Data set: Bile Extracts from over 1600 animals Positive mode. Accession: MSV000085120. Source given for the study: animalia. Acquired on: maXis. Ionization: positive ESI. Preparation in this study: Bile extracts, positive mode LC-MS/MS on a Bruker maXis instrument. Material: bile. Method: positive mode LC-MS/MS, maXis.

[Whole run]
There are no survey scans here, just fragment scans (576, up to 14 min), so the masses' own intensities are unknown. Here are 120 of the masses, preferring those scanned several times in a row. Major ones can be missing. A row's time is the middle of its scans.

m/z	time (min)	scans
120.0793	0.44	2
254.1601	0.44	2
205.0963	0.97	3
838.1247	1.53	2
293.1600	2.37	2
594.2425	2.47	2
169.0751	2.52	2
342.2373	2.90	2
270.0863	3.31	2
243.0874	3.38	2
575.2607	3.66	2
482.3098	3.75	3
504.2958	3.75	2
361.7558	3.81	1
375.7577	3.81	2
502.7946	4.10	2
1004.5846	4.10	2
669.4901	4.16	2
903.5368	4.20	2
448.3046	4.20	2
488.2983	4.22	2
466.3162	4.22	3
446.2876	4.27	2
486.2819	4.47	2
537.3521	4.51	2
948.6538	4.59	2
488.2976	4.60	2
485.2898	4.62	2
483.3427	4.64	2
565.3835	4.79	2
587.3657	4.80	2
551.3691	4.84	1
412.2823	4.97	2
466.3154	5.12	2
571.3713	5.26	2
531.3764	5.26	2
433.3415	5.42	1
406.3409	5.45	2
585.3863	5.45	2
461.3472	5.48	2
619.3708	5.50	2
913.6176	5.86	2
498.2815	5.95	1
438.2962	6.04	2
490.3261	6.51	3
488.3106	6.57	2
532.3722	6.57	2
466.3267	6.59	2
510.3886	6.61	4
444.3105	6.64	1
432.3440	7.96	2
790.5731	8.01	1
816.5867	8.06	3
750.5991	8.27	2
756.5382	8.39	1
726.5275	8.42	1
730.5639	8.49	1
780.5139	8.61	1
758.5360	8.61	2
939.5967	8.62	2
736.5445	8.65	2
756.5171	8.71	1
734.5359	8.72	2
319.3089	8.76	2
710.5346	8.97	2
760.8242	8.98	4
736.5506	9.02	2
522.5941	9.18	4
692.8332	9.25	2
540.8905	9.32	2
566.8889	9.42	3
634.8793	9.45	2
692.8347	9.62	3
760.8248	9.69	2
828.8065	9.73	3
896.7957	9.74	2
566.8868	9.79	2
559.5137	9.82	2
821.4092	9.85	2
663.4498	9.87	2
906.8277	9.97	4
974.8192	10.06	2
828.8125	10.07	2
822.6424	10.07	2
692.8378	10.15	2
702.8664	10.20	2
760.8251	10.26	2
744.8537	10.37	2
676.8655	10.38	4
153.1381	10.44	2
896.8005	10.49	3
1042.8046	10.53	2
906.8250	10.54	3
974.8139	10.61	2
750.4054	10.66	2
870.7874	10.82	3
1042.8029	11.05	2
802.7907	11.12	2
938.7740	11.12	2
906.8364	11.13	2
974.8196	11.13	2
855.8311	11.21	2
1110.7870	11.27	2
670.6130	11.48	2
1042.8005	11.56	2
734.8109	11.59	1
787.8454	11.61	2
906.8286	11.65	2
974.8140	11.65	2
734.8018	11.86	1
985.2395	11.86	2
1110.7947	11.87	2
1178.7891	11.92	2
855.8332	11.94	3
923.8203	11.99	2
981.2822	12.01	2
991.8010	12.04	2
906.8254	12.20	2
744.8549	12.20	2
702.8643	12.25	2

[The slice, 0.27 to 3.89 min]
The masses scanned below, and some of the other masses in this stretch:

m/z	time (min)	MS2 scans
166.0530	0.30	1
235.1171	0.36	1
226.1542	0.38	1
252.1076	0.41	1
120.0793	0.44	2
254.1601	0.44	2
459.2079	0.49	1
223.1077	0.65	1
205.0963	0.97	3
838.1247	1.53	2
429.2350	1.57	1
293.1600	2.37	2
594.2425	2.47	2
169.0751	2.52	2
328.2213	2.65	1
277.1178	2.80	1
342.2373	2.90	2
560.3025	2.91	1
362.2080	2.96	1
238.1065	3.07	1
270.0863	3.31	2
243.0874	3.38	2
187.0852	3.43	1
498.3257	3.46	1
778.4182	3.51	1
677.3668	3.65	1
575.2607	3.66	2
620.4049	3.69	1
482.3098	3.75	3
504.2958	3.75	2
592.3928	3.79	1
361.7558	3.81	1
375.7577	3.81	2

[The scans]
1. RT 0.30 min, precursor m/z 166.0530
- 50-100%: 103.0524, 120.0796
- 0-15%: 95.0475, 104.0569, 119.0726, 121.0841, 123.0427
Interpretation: Ion formula probably C5H12NO3S+. The call may need more than this one scan. Some main peaks are unassigned, so the spectrum may be mixed.

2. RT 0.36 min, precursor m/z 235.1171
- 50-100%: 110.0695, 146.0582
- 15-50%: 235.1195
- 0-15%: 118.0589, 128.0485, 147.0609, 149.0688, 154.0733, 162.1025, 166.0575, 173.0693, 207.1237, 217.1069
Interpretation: Tentatively Cyclo(his-pro), O=C1C(Cc2cnc[nH]2)N=C(O)C2CCCN12 (C11H14N4O2, [M+H]+). Class: Carboxylic acids and derivatives.
Chance of each structure for C11H14N4O2 [M+H]+:
  67% Cyclo(his-pro), O=C1C(Cc2cnc[nH]2)N=C(O)C2CCCN12
  33% not listed
Fragment ions:
  110.0695: C5H8N3+
  128.0485: C9H6N+
  146.0582: C9H8NO+ (loss of C2H7N3O)
  162.1025: C9H12N3+ (loss of C2H3NO2)
  207.1237: C10H15N4O+ (loss of CO)
  217.1069: C11H13N4O+ (loss of H2O)
  235.1195: precursor

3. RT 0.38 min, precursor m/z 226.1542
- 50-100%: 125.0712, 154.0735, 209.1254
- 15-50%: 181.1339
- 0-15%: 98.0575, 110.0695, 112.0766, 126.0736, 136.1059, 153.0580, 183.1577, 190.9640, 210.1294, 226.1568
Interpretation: Ion C11H20N3O2+, likely [M+H]+ of C11H19N3O2; structure open. Class: Carboxylic acids and derivatives.
Chance of each structure for C11H19N3O2 [M+H]+:
  39% NCCCCC1NC(=O)C2CCCN2C1=O
  61% not listed
Fragment ions:
  110.0695: C5H8N3+
  112.0766: C6H10NO+
  125.0712: C6H9N2O+
  136.1059: C4H14N3O2+ (loss of C7H6)
  181.1339: C10H17N2O+ (loss of CH3NO)
  209.1254: C11H17N2O2+ (loss of NH3)

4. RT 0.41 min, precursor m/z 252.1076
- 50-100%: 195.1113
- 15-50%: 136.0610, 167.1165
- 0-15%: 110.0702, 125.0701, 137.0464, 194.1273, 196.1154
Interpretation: Tentatively Deoxyadenosine, Nc1ncnc2c1ncn2C1CC(O)C(CO)O1 or a related isomer (C10H13N5O3, [M+H]+).
Chance of each structure for C10H13N5O3 [M+H]+:
  40% Deoxyadenosine, Nc1ncnc2c1ncn2C1CC(O)C(CO)O1
  6% 5'-deoxyadenosine, CC1OC(n2cnc3c(N)ncnc32)C(O)C1O
  5% cordycepin, Nc1ncnc2c1ncn2C1OC(CO)CC1O
  49% not listed
Fragment ions:
  110.0702: C5H8N3+
  125.0701: C6H9N2O+
  136.0610: C5H6N5+

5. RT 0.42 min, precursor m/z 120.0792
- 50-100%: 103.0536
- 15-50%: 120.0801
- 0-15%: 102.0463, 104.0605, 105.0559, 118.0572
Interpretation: Composition C8H10N+; not identified further.
Fragment ions:
  103.0536: C8H7+ (loss of NH3)
  120.0801: precursor

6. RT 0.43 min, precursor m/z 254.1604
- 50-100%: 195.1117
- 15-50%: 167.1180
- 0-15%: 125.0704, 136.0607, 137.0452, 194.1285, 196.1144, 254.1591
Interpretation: Ion C11H20N5O2+, likely [M+H]+ of C11H19N5O2; structure open. Class: Carboxylic acids and derivatives.
Chance of each structure for C11H19N5O2 [M+H]+:
  51% Verpacamide A, NC(N)=NCCCC1NC(=O)C2CCCN2C1=O
  49% not listed
Fragment ions:
  125.0704: C6H9N2O+
  136.0607: C5H6N5+
  167.1180: C9H15N2O+ (loss of C2H5N3O)
  194.1285: C10H16N3O+ (loss of CH4N2O)
  195.1117: C10H15N2O2+ (loss of CH5N3)
  254.1591: precursor

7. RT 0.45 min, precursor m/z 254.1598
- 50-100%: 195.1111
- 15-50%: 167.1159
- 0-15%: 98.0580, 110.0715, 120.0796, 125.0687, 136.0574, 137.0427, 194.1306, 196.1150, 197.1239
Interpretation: Tentatively Verpacamide A, NC(N)=NCCCC1NC(=O)C2CCCN2C1=O or a related isomer (C11H19N5O2, [M+H]+). Class: Carboxylic acids and derivatives.
Fragment ions:
  120.0796: C8H10N+
  195.1111: C10H15N2O2+ (loss of CH5N3)

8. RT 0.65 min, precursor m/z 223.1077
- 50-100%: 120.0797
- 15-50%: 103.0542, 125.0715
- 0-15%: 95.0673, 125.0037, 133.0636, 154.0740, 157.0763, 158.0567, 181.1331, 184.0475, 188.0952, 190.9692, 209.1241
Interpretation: Ion formula probably C11H15N2O3+.
Fragment ions:
  103.0542: C8H7+
  120.0797: C8H10N+
  125.0715: C6H9N2O+ (loss of C5H6O2)
  133.0636: C9H9O+ (loss of C2H6N2O2)
  157.0763: C10H9N2+

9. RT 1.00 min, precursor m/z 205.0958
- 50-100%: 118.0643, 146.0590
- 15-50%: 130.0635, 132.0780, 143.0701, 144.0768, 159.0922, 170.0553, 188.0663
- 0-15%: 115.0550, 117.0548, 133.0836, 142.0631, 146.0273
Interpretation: Ion formula probably C11H13N2O2+. A better scan would help confirm this.
Chance of each structure for C11H12N2O2 [M+H]+:
  19% Tryptophan, NC(Cc1c[nH]c2ccccc12)C(=O)O
  81% not listed
Fragment ions:
  115.0550: C9H7+ (loss of C2H6N2O2)
  118.0643: C8H8N+ (loss of C3H5NO2)
  130.0635: C9H8N+ (loss of C2H5NO2)
  142.0631: C10H8N+ (loss of CH5NO2)
  146.0590: C9H8NO+ (loss of C2H5NO)
  159.0922: C10H11N2+ (loss of CH2O2)

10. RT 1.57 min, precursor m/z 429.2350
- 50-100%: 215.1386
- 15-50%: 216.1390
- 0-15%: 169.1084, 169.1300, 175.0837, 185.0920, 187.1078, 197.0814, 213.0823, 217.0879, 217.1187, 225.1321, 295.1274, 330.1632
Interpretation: Ion C19H33N4O7+, likely [M+H]+ of C19H32N4O7; structure open.
Chance of each structure for C19H32N4O7 [M+H]+:
  14% CC(C)C(N)C(=O)NC(CC(=O)O)C(=O)N1CCCC1C(=O)NC(C(=O)O)C(C)C (in silico)
  5% CC(C)C(NC(=O)C1CCCN1C(=O)C(NC(=O)C(N)CC(=O)O)C(C)C)C(=O)O (in silico)
  81% not listed
Fragment ions:
  169.1084: C7H13N4O+
  185.0920: C8H13N2O3+
  187.1078: C8H15N2O3+
  213.0823: C4H13N4O6+
  215.1386: C10H19N2O3+
  217.1187: C9H17N2O4+
  295.1274: C14H19N2O5+
  330.1632: C14H24N3O6+ (loss of C5H9NO)

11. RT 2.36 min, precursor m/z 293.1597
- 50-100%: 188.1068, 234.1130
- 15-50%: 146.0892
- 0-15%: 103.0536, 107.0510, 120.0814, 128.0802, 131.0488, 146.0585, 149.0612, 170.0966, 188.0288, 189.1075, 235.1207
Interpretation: Ion C14H21N4O3+, likely [M+H]+ of C14H20N4O3; structure open. Class: Carboxylic acids and derivatives.
Chance of each structure for C14H20N4O3 [M+H]+:
  16% N=C(N)NCCCC(=O)NC(Cc1ccccc1)C(=O)O (in silico)
  84% not listed
Fragment ions:
  103.0536: C8H7+
  120.0814: C8H10N+
  128.0802: C5H10N3O+
  131.0488: C9H7O+
  146.0585: C9H8NO+
  170.0966: C12H12N+
  188.1068: C12H14NO+
  234.1130: C13H16NO3+ (loss of CH5N3)

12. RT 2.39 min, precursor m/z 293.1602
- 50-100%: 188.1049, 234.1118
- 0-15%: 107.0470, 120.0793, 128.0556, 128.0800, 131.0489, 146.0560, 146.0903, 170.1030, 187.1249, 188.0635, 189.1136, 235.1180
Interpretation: Ion C14H21N4O3+, likely [M+H]+ of C14H20N4O3; structure open. Class: Carboxylic acids and derivatives.
Chance of each structure for C14H20N4O3 [M+H]+:
  16% N=C(N)NCCCC(=O)NC(Cc1ccccc1)C(=O)O (in silico)
  84% not listed
Fragment ions:
  120.0793: C8H10N+
  128.0800: C5H10N3O+
  131.0489: C9H7O+
  146.0560: C4H8N3O3+
  146.0903: C5H12N3O2+
  188.1049: C12H14NO+
  189.1136: C10H13N4+
  234.1118: C13H16NO3+ (loss of CH5N3)

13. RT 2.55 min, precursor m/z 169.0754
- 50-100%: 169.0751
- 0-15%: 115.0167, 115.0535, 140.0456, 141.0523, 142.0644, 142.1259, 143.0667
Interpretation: Tentatively Norharman, c1ccc2c(c1)[nH]c1cnccc12 (C11H8N2, [M+H]+). Class: Indoles and derivatives. A better scan would help confirm this.
Chance of each structure for C11H8N2 [M+H]+:
  58% Norharman, c1ccc2c(c1)[nH]c1cnccc12
  4% Carboline, c1ccc2c(c1)[nH]c1ncccc12
  38% not listed
Fragment ions:
  115.0535: C9H7+ (loss of C2H2N2)
  142.0644: C10H8N+ (loss of HCN)
  169.0751: precursor

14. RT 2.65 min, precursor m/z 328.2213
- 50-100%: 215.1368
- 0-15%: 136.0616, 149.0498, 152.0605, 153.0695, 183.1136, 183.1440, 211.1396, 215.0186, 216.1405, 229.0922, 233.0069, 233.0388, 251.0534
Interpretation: Tentatively Ile-Pro-Val, CCC(C)C(N)C(=O)N1CCCC1C(=O)NC(C(=O)O)C(C)C or a related isomer (C16H29N3O4, [M+H]+). Class: Carboxylic acids and derivatives.
Chance of each structure for C16H29N3O4 [M+H]+:
  40% Ile-Pro-Val, CCC(C)C(N)C(=O)N1CCCC1C(=O)NC(C(=O)O)C(C)C
  4% Leu-Pro-Val, CC(C)CC(N)C(=O)N1CCCC1C(=O)NC(C(=O)O)C(C)C
  56% not listed
Fragment ions:
  153.0695: C12H9+
  215.1368: C10H19N2O3+

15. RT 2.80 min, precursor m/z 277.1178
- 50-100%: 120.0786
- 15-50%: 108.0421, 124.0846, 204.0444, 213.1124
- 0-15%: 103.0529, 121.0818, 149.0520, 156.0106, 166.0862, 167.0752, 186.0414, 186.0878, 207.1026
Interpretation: Ion formula probably C14H17N2O4+. Class: Carboxylic acids and derivatives.
Fragment ions:
  103.0529: C8H7+
  120.0786: C8H10N+
  166.0862: C9H12NO2+

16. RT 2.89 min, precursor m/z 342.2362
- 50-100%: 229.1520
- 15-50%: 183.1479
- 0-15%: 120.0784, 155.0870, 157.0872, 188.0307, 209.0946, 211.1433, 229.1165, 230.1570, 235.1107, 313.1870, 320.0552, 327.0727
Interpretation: Tentatively diprotin A, CCC(C)C(N)C(=O)N1CCCC1C(=O)NC(C(=O)O)C(C)CC or a related isomer (C17H31N3O4, [M+H]+).
Chance of each structure for C17H31N3O4 [M+H]+:
  47% diprotin A, CCC(C)C(N)C(=O)N1CCCC1C(=O)NC(C(=O)O)C(C)CC
  53% not listed
Fragment ions:
  183.1479: C10H19N2O+
  211.1433: C11H19N2O2+
  229.1165: C10H17N2O4+
  229.1520: C11H21N2O3+

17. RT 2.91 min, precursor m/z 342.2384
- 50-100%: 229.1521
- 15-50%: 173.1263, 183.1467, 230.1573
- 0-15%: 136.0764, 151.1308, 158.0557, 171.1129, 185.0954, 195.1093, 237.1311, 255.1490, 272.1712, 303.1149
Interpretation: Tentatively diprotin A, CCC(C)C(N)C(=O)N1CCCC1C(=O)NC(C(=O)O)C(C)CC or a related isomer (C17H31N3O4, [M+H]+). A better scan would help confirm this.
Chance of each structure for C17H31N3O4 [M+H]+:
  30% diprotin A, CCC(C)C(N)C(=O)N1CCCC1C(=O)NC(C(=O)O)C(C)CC
  70% not listed
Fragment ions:
  136.0764: C8H10NO+
  158.0557: C5H8N3O3+
  171.1129: C8H15N2O2+
  173.1263: C8H17N2O2+
  183.1467: C10H19N2O+
  185.0954: C13H13O+
  229.1521: C11H21N2O3+

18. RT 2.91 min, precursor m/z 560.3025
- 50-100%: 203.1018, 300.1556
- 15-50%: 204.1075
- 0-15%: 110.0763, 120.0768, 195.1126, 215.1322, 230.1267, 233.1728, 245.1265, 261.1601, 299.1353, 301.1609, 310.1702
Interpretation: Ion C28H42N5O7+, likely [M+H]+ of C28H41N5O7; structure open. Class: Polypeptides. A better scan would help confirm this.
Chance of each structure for C28H41N5O7 [M+H]+:
  7% CCC(C)C(NC(=O)C(N)Cc1ccccc1)C(=O)N1CCCC1C(=O)N1CCCC1C(=O)NC(CO)C(=O)O (in silico)
  5% CCC(C)C(N)C(=O)NC(Cc1ccccc1)C(=O)N1CCCC1C(=O)N1CCCC1C(=O)NC(CO)C(=O)O (in silico)
  3% CC(C)CC(NC(=O)C(N)Cc1ccccc1)C(=O)N1CCCC1C(=O)N1CCCC1C(=O)NC(CO)C(=O)O (in silico)
  85% not listed
Fragment ions:
  120.0768: C3H10N3O2+
  195.1126: C10H15N2O2+
  203.1018: C8H15N2O4+
  230.1267: C13H16N3O+
  245.1265: C14H17N2O2+
  310.1702: C10H24N5O6+

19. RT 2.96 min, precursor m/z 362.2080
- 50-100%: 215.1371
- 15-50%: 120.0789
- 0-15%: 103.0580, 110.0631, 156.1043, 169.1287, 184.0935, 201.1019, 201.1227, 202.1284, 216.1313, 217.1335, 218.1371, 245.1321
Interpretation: Ion formula probably C19H28N3O4+.
Chance of each structure for C19H27N3O4 [M+H]+:
  23% Phe-Pro-Val, CC(C)C(NC(=O)C1CCCN1C(=O)C(N)Cc1ccccc1)C(=O)O
  5% CCOC(=O)C(C)NC(=O)C1CCCN1C(=O)C(N)Cc1ccccc1 (in silico)
  72% not listed
Fragment ions:
  120.0789: C8H10N+
  201.1019: C12H13N2O+
  201.1227: C9H17N2O3+
  215.1371: C10H19N2O3+
  216.1313: C9H18N3O3+
  217.1335: C13H17N2O+

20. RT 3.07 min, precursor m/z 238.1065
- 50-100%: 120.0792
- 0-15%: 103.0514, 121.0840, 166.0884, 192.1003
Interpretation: [M+H]+ of C12H15NO4: N-lactoyl-phenylalanine, CC(O)C(=O)NC(Cc1ccccc1)C(=O)O. Class: Carboxylic acids and derivatives.
Chance of each structure for C12H15NO4 [M+H]+:
  92% N-lactoyl-phenylalanine, CC(O)C(=O)NC(Cc1ccccc1)C(=O)O
  8% not listed
Fragment ions:
  120.0792: C8H10N+ phenylalanine immonium

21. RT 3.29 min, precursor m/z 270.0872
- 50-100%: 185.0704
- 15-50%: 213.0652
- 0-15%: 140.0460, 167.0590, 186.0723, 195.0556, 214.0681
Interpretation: Formula candidates: C14H12N3O3+, score 0.57. The first would be C14H11N3O3 as [M+H]+. If C14H12N3O3+: fragment formulas: 213.0652 C12H9N2O2+, 185.0704 C11H9N2O+, 167.0590 C11H7N2+.

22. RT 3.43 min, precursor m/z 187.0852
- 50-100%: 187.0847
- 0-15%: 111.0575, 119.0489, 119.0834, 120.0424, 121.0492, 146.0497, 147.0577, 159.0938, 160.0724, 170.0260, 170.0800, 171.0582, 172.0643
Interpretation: Ion formula probably C11H11N2O+.

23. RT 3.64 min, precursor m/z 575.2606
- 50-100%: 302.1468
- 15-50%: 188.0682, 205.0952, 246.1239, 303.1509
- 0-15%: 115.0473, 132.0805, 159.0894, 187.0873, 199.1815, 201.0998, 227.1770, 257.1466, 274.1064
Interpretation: Composition C30H35N6O6+; not identified further. Class: Polypeptides.
Fragment ions:
  132.0805: C9H10N+
  159.0894: C10H11N2+
  187.0873: C11H11N2O+
  205.0952: C11H13N2O2+
  227.1770: C17H23+

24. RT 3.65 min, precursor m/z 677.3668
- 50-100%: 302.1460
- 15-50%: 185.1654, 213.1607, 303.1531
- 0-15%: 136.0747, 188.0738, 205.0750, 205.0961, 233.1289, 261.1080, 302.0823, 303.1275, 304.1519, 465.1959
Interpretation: Ion C36H49N6O7+, likely [M+H]+ of C36H48N6O7; structure open. A better scan would help confirm this.
Chance of each structure for C36H48N6O7 [M+H]+:
  16% CCC(C)C(N)C(=O)NC(C(=O)NC(Cc1ccc(O)cc1)C(=O)N1CCCC1C(=O)NC(Cc1c[nH]c2ccccc12)C(=O)O)C(C)C
  11% CCC(C)C(NC(=O)C(N)C(C)C)C(=O)NC(Cc1ccc(O)cc1)C(=O)N1CCCC1C(=O)NC(Cc1c[nH]c2ccccc12)C(=O)O (in silico)
  73% not listed
Fragment ions:
  136.0747: C8H10NO+
  185.1654: C10H21N2O+
  205.0750: C14H9N2+
  205.0961: C11H13N2O2+
  213.1607: C16H21+
  233.1289: C13H17N2O2+
  303.1275: C11H19N4O6+
  465.1959: C26H29N2O6+

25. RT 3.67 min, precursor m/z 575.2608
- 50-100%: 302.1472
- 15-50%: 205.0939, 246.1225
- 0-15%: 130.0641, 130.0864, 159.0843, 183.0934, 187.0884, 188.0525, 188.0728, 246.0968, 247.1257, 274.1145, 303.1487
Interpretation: Ion C30H35N6O6+, likely [M+H]+ of C30H34N6O6; structure open. Class: Polypeptides. A better scan would help confirm this.
Chance of each structure for C30H34N6O6 [M+H]+:
  16% NC(CO)C(=O)NC(Cc1c[nH]c2ccccc12)C(=O)N1CCCC1C(=O)NC(Cc1c[nH]c2ccccc12)C(=O)O (in silico)
  4% NC(Cc1c[nH]c2ccccc12)C(=O)NC(CO)C(=O)N1CCCC1C(=O)NC(Cc1c[nH]c2ccccc12)C(=O)O (in silico)
  80% not listed
Fragment ions:
  130.0641: C9H8N+
  130.0864: C6H12NO2+
  246.1225: C13H16N3O2+
  274.1145: C9H16N5O5+

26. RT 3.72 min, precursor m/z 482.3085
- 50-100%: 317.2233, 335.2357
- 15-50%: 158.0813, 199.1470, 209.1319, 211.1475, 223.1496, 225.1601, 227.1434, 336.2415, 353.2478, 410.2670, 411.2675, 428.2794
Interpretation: Ion C26H44NO7+, likely [M+H]+ of C26H43NO7; structure open. Class: Steroids and steroid derivatives.
Chance of each structure for C26H43NO7 [M+H]+:
  6% CC(CCC(=O)NCC(=O)O)C1CCC2C3C(O)CC4C(O)C(O)CCC4(C)C3CC(O)C12C
  5% CC(CCC(=O)NCC(=O)O)C1CCC2C3C(O)C(O)C4CC(O)CCC4(C)C3CC(O)C12C (in silico)
  3% CC(CCC(=O)NCC(=O)O)C1CCC2C3C(O)CC4CC(O)CC(O)C4(C)C3CC(O)C12C (in silico)
  86% not listed
Fragment ions:
  158.0813: C7H12NO3+
  199.1470: C15H19+
  209.1319: C16H17+
  211.1475: C16H19+
  227.1434: C16H19O+
  317.2233: C24H29+
  335.2357: C24H31O+
  353.2478: C24H33O2+
  410.2670: C26H36NO3+
  428.2794: C26H38NO4+ (loss of 3 H2O)

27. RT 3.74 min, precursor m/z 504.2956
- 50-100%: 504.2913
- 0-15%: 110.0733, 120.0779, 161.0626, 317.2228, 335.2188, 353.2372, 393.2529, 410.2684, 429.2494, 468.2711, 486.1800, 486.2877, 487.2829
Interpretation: Elutes with scan 26, and together they fit one molecule, C26H43NO7, as [M+H]+ there and [M+Na]+ here. So this ion is probably C26H43NNaO7+.

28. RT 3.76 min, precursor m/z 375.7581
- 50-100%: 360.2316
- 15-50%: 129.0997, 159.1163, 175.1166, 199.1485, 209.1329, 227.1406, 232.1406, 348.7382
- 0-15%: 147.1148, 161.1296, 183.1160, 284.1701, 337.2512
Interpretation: Fragments with one fitting formula: 159.1163 C12H15+.

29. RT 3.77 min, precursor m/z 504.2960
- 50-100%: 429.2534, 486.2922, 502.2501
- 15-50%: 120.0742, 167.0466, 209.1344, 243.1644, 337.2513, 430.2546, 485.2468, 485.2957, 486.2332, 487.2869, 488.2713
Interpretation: Comes out with scan 26, and the two masses fit one molecule, C26H43NO7, as [M+H]+ there and [M+Na]+ here. That would make the ion C26H43NNaO7+.

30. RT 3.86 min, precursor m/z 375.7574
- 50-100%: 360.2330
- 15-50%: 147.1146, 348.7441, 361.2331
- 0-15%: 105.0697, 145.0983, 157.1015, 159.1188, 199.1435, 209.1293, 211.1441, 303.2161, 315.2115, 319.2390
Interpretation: Neutral losses: HCN to 348.7441. Fragments with one fitting formula: 105.0697 C8H9+.

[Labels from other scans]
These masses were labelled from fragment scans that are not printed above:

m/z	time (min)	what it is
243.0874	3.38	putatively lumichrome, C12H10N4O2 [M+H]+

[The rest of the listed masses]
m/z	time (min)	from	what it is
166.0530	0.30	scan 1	tentatively C5H12NO3S+ (the spectrum may be mixed)
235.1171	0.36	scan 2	tentatively Cyclo(his-pro), C11H14N4O2 [M+H]+
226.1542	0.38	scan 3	probably C11H19N3O2 [M+H]+
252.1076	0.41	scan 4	tentatively Deoxyadenosine or an isomer, C10H13N5O3 [M+H]+
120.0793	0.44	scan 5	C8H10N+
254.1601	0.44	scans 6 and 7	tentatively Verpacamide A or an isomer, C11H19N5O2 [M+H]+
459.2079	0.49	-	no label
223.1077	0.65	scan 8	tentatively C11H15N2O3+
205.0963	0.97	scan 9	tentatively C11H13N2O2+
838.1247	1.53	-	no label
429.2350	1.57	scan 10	probably C19H32N4O7 [M+H]+
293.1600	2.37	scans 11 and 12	probably C14H20N4O3 [M+H]+
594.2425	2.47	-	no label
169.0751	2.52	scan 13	tentatively Norharman, C11H8N2 [M+H]+
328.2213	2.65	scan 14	tentatively Ile-Pro-Val or an isomer, C16H29N3O4 [M+H]+
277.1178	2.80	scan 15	tentatively C14H17N2O4+
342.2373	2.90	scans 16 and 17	tentatively diprotin A or an isomer, C17H31N3O4 [M+H]+
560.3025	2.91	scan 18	probably C28H41N5O7 [M+H]+
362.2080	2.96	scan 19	tentatively C19H28N3O4+
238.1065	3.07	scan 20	N-lactoyl-phenylalanine, C12H15NO4 [M+H]+
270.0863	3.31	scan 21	no label
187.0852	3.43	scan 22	tentatively C11H11N2O+
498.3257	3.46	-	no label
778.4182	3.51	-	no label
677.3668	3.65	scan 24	probably C36H48N6O7 [M+H]+
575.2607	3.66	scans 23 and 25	probably C30H34N6O6 [M+H]+
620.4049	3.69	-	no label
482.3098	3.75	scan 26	probably C26H43NO7 [M+H]+
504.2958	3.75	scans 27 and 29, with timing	probably [M+Na]+ of the molecule that gives 482.3098 (C26H43NO7)
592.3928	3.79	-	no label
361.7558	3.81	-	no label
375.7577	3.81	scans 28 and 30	no label

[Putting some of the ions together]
- At 3.75 min, 2 masses probably come from one molecule, C26H43NO7: 482.3098 [M+H]+ and 504.2958 [M+Na]+.